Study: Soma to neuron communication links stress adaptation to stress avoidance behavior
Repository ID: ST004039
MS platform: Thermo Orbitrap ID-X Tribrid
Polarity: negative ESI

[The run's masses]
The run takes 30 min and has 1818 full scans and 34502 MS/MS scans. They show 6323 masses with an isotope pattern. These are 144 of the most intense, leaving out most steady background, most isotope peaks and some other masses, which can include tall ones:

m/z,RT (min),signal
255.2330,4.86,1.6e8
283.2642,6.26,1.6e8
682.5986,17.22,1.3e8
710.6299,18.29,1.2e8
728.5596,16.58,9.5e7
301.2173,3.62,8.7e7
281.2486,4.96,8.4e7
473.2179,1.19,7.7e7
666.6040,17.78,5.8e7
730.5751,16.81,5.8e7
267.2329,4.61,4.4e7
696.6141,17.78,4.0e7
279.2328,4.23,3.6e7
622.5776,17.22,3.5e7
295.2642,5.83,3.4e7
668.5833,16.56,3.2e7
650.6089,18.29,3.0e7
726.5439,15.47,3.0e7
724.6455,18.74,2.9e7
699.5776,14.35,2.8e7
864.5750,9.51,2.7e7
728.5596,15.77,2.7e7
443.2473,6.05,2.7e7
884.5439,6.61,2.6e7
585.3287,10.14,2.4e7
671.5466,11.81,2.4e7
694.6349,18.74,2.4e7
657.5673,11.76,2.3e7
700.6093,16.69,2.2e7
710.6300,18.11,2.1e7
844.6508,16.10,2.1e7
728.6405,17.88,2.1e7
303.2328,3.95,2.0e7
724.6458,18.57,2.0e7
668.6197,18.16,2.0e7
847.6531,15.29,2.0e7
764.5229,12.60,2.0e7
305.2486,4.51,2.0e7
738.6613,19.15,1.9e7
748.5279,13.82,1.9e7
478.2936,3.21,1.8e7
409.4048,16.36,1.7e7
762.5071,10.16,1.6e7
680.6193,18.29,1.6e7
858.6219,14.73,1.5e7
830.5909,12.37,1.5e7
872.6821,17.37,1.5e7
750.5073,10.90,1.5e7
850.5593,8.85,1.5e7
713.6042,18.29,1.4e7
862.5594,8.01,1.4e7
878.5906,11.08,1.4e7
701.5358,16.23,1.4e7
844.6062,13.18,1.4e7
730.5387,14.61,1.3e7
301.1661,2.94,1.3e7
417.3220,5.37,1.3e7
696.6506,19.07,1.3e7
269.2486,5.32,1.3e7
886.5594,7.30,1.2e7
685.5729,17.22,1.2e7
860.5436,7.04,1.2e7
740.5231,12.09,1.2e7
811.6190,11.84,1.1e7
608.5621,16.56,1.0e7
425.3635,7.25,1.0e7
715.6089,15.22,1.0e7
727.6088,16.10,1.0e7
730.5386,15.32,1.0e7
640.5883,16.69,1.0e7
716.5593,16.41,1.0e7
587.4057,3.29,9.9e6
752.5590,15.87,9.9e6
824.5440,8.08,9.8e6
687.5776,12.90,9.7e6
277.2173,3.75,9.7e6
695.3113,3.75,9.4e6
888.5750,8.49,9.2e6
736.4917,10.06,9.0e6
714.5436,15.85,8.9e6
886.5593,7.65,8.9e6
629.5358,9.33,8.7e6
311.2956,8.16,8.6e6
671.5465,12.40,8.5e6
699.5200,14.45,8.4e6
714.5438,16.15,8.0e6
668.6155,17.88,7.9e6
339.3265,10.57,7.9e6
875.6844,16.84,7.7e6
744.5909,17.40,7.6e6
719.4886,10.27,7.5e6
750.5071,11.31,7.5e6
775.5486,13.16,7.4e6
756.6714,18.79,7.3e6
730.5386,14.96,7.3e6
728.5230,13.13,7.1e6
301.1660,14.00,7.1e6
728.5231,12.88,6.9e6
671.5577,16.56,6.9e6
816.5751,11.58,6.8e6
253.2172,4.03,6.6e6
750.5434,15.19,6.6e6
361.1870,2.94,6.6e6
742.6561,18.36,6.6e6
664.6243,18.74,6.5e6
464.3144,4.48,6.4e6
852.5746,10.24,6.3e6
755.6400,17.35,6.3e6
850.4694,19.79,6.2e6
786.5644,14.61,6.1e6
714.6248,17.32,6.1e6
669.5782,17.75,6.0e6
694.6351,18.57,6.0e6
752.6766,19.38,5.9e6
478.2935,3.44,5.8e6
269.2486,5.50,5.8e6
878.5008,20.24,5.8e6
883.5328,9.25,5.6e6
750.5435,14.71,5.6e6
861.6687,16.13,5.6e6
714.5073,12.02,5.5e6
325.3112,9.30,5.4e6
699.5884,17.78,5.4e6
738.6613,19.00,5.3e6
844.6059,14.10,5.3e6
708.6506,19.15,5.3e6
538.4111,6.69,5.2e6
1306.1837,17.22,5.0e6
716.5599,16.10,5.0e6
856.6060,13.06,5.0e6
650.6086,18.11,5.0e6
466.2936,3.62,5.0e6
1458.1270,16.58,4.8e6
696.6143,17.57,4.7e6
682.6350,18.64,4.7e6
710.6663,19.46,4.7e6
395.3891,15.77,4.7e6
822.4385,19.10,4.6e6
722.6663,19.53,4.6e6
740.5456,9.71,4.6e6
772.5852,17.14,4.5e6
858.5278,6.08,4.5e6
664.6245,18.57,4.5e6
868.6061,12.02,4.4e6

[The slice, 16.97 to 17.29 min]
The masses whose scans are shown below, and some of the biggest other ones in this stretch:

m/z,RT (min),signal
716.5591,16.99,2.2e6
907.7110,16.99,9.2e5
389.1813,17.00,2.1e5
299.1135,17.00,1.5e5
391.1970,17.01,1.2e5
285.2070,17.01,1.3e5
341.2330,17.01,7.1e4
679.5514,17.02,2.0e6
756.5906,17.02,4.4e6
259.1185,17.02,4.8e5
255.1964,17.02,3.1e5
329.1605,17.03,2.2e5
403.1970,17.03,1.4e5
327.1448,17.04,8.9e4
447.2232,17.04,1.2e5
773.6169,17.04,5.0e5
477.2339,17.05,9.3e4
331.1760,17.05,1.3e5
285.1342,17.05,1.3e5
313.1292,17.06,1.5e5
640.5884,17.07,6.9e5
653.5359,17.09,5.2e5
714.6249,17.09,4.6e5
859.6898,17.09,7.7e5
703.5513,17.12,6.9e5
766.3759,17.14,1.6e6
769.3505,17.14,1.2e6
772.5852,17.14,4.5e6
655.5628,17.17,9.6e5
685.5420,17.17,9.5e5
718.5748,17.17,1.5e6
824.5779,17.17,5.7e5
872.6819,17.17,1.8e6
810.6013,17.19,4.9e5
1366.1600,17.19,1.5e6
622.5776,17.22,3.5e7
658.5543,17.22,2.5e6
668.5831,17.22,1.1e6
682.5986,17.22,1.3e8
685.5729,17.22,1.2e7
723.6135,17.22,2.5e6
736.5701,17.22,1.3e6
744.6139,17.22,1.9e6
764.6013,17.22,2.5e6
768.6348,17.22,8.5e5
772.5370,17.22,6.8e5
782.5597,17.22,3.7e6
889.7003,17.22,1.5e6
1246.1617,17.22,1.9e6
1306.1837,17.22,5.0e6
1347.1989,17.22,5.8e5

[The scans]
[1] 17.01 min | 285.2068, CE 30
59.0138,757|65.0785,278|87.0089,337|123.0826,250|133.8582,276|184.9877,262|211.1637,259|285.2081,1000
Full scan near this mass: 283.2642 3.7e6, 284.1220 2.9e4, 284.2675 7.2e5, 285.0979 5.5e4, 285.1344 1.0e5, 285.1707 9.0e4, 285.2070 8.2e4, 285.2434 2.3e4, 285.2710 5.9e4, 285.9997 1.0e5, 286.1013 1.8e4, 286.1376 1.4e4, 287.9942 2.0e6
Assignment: Tentative composition C16H29O4-. The spectrum may be mixed.

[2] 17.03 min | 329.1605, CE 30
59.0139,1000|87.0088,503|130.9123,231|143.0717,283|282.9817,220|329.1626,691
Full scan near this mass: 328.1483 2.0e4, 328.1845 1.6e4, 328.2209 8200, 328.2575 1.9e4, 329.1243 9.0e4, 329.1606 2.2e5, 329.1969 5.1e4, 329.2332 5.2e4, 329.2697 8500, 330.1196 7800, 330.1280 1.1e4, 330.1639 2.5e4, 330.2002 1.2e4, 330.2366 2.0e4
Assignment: Ranked ion formulas (unconfirmed): C16H25O7- 0.88. If C16H25O7-: peaks explained: 143.0717 C7H11O3-, 87.0088 C3H3O3-, 59.0139 C2H3O2-. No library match.

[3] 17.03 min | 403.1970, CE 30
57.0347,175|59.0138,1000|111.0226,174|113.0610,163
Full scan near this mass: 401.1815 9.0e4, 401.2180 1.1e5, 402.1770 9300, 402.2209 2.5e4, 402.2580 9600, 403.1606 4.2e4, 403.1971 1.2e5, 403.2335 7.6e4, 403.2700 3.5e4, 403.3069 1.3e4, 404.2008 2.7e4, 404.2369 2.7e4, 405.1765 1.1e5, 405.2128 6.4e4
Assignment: Tentative composition C19H31O9-. Estimated probability 0.54. The spectrum may be mixed.
Peak assignments: 57.0347 C3H5O-; 59.0138 C2H3O2-; 113.0610 C6H9O2-

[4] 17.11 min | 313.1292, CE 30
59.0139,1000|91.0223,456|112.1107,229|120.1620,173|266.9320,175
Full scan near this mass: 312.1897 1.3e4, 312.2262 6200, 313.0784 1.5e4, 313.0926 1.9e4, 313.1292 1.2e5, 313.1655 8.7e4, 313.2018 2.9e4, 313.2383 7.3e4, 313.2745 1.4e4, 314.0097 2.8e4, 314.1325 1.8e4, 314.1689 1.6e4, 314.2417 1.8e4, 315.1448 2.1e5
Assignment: Ion formula C15H21O7-; adduct and structure open. Another ion of the same compound would help confirm this. The spectrum may be mixed.

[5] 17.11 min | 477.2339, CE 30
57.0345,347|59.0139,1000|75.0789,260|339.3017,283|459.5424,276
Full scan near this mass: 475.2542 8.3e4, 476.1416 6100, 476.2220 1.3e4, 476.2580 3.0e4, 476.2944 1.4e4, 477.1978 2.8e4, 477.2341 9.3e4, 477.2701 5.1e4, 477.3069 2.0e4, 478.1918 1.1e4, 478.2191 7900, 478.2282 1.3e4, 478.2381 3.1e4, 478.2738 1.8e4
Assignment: Tentative composition C22H37O11-. Estimated probability 0.51. The spectrum may be mixed.
Peak assignments: 57.0345 C3H5O-; 59.0139 C2H3O2-

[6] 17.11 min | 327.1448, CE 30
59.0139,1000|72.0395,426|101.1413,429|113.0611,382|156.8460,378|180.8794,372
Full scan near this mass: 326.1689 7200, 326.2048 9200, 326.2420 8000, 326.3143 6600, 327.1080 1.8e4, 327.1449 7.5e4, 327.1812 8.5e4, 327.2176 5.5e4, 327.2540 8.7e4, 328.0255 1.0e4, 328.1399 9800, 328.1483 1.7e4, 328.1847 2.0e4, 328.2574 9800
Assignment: Tentative composition C16H23O7-. A better scan would help confirm this. The spectrum may be mixed.

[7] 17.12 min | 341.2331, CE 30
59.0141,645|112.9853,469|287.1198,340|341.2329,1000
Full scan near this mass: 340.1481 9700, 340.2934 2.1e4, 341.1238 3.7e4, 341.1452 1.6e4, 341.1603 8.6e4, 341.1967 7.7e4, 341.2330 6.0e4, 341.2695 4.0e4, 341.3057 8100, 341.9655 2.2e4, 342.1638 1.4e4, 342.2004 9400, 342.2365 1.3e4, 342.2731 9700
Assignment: Tentative composition C19H33O5-. The spectrum may be mixed.

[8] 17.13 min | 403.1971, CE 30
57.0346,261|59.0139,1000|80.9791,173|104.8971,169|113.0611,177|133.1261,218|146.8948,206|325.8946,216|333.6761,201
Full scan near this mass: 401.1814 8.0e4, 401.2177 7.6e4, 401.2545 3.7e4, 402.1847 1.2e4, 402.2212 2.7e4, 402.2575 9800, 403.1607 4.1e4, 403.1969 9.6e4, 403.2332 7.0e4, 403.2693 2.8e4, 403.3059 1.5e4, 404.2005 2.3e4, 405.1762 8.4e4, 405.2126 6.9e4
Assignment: Ion formula C19H31O9-; adduct and structure open. A better scan would help confirm this. Estimated probability 0.97. The spectrum may be mixed.
Peak assignments: 57.0346 C3H5O-; 59.0139 C2H3O2-; 113.0611 C6H9O2-

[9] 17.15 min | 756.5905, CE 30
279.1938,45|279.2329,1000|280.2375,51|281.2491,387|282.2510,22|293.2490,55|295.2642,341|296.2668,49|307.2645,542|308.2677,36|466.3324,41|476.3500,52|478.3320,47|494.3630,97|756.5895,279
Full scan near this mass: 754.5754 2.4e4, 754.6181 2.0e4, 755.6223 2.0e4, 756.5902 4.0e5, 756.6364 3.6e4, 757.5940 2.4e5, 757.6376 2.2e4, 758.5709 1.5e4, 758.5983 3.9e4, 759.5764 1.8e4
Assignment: Likely formula C43H84NO7P ([M-H]-, ion C43H83NO7P-). Estimated probability 0.99. Class: Glycerophospholipids.
Peak assignments: 279.2329 C18H31O2-; 281.2491 C18H33O2-; 293.2490 C19H33O2-; 295.2642 C19H35O2-; 307.2645 C20H35O2-; 476.3500 C25H51NO5P-; 494.3630 C25H53NO6P-; 756.5895 C43H83NO7P- precursor

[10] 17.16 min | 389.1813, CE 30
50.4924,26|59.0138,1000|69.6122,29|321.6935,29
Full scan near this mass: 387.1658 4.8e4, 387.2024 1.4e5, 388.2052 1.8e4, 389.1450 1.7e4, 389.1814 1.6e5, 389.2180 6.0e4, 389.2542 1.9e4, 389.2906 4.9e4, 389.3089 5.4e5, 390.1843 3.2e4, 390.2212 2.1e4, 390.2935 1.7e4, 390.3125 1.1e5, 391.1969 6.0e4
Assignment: Ion formula C18H29O9-; adduct and structure open. A better scan would help confirm this. Estimated probability 0.96. The spectrum may be mixed.
Peak assignments: 59.0138 C2H3O2-

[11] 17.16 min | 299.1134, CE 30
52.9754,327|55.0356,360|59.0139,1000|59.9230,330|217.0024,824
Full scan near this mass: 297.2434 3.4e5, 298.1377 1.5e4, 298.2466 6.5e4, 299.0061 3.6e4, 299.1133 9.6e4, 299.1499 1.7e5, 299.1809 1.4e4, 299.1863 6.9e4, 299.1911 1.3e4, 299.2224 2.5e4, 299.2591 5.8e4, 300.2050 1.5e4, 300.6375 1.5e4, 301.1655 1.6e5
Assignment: Tentative composition C14H19O7-. A better scan would help confirm this. The spectrum may be mixed.

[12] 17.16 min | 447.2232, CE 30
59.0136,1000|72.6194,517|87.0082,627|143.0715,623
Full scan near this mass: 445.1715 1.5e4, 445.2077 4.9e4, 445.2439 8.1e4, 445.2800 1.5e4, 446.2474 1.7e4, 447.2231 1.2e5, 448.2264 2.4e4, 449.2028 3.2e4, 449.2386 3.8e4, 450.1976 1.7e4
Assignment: Ion formula C21H35O10-; adduct and structure open. Estimated probability 1.00.
Peak assignments: 59.0136 C2H3O2-; 87.0082 C3H3O3-; 143.0715 C7H11O3-

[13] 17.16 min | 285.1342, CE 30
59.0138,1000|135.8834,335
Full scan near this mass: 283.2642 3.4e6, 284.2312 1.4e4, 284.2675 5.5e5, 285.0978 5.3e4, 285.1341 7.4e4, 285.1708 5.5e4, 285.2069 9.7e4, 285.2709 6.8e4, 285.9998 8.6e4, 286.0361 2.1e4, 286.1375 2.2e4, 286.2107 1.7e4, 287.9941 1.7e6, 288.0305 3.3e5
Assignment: Ion formula C14H21O6-; adduct and structure open. A better scan would help confirm this. Estimated probability 0.92. The spectrum may be mixed.
Peak assignments: 59.0138 C2H3O2-

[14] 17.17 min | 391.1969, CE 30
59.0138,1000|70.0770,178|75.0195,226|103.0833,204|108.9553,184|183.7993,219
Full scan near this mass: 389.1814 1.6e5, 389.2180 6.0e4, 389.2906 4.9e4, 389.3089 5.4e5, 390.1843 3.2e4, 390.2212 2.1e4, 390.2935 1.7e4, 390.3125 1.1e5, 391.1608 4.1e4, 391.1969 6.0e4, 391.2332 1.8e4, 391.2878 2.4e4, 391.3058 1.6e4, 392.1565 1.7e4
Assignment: Tentative composition C18H31O9-. A better scan would help confirm this. Some main peaks are unassigned, so the spectrum may be mixed. The spectrum may be mixed.

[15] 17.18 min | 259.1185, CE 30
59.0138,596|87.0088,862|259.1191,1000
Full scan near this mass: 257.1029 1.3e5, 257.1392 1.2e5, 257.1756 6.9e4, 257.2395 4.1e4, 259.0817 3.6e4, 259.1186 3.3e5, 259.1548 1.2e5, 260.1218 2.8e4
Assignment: Ion formula C12H19O6-; adduct and structure open. Estimated probability 0.98.
Peak assignments: 59.0138 C2H3O2-; 87.0088 C3H3O3-; 259.1191 C12H19O6- precursor

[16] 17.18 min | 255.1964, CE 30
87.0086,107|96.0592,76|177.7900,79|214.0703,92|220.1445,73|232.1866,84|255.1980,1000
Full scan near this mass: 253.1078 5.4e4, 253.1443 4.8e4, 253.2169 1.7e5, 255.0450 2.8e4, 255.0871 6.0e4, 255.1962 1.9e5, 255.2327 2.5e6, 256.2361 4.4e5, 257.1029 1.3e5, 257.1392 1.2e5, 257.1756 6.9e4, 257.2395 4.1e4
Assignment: Tentative composition C15H27O3-. The spectrum may be mixed.

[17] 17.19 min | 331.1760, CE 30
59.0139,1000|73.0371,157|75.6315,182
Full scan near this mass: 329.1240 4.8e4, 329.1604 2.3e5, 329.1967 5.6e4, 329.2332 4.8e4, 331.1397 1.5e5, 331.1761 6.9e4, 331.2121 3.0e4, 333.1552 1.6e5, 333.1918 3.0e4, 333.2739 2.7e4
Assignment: Ion formula C16H27O7-; adduct and structure open. A better scan would help confirm this. Estimated probability 0.96. The spectrum may be mixed.
Peak assignments: 59.0139 C2H3O2-

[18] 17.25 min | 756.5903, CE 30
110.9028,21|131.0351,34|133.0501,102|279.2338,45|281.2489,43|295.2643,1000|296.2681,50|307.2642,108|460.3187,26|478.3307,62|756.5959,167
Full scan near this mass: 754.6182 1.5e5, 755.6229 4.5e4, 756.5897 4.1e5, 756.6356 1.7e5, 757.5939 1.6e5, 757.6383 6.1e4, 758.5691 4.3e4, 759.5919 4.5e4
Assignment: Ion formula C43H83NO7P-; adduct and structure open. Estimated probability 0.98. Class: Glycerophospholipids.
Peak assignments: 133.0501 C5H9O4-; 279.2338 C18H31O2-; 281.2489 C18H33O2-; 295.2643 C19H35O2-; 307.2642 C20H35O2-; 478.3307 C24H49NO6P-; 756.5959 C43H83NO7P- precursor

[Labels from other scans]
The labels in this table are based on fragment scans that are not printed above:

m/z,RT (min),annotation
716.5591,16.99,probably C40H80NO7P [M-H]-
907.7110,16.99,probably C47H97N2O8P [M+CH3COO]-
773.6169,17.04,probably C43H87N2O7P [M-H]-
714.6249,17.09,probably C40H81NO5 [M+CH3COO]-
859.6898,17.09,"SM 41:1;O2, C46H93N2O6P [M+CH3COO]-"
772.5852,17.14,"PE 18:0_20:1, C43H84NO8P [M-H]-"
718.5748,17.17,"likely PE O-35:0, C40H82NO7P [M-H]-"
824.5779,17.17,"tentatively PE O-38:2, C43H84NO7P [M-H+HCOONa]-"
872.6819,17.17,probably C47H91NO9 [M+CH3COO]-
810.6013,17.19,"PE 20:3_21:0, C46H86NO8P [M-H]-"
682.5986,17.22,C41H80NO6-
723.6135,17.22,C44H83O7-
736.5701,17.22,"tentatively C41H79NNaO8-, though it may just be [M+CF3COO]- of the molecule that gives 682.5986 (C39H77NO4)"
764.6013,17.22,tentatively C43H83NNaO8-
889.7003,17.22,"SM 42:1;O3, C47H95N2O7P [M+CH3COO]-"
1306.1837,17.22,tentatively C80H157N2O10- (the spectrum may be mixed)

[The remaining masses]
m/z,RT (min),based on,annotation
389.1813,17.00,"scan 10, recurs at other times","probably C18H29O9- (the spectrum may be mixed) (perhaps background, or a peak's tail)"
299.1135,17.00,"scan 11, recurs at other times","tentatively C14H19O7- (the spectrum may be mixed) (perhaps background, or a peak's tail)"
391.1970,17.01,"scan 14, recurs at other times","tentatively C18H31O9- (the spectrum may be mixed) (perhaps background, or a peak's tail)"
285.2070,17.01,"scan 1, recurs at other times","tentatively C16H29O4- (the spectrum may be mixed) (perhaps background, or a peak's tail)"
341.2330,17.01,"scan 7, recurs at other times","tentatively C19H33O5- (the spectrum may be mixed) (perhaps background, or a peak's tail)"
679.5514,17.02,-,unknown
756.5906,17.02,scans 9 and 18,probably C43H84NO7P [M-H]-
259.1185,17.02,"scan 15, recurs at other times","C12H19O6- (perhaps background, or a peak's tail)"
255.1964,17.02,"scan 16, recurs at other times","tentatively C15H27O3- (the spectrum may be mixed) (perhaps background, or a peak's tail)"
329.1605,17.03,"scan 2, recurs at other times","unknown (perhaps background, or a peak's tail)"
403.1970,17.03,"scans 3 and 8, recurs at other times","tentatively C19H31O9- (the spectrum may be mixed) (perhaps background, or a peak's tail)"
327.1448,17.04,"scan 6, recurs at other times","tentatively C16H23O7- (the spectrum may be mixed) (perhaps background, or a peak's tail)"
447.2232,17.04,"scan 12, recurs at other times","C21H35O10- (perhaps background, or a peak's tail)"
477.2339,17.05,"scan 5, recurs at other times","tentatively C22H37O11- (the spectrum may be mixed) (perhaps background, or a peak's tail)"
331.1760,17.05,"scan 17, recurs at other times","probably C16H27O7- (the spectrum may be mixed) (perhaps background, or a peak's tail)"
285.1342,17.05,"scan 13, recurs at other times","probably C14H21O6- (the spectrum may be mixed) (perhaps background, or a peak's tail)"
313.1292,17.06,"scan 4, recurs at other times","probably C15H21O7- (the spectrum may be mixed) (perhaps background, or a peak's tail)"
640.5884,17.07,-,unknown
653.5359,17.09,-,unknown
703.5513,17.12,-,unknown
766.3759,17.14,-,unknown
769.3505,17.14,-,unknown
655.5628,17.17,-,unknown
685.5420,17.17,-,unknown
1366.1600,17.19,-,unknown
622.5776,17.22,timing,probably [M-H]- of the molecule that gives 682.5986 (C39H77NO4)
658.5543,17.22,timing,probably [M+Cl]- of the molecule that gives 682.5986 (C39H77NO4)
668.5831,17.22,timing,probably [M+HCOO]- of the molecule that gives 682.5986 (C39H77NO4)
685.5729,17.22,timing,probably [M+NO3]- of the molecule that gives 682.5986 (C39H77NO4)
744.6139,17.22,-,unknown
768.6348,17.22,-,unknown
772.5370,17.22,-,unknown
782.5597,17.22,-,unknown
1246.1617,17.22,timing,probably [2M-H]- of the molecule that gives 682.5986 (C39H77NO4)
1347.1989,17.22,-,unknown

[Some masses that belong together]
- At 17.22 min, 6 masses probably come from one molecule, C39H77NO4: 682.5986 [M+CH3COO]-, 622.5776 [M-H]-, 668.5831 [M+HCOO]-, 658.5543 [M+Cl]-, 685.5729 [M+NO3]- and 1246.1617 [2M-H]-.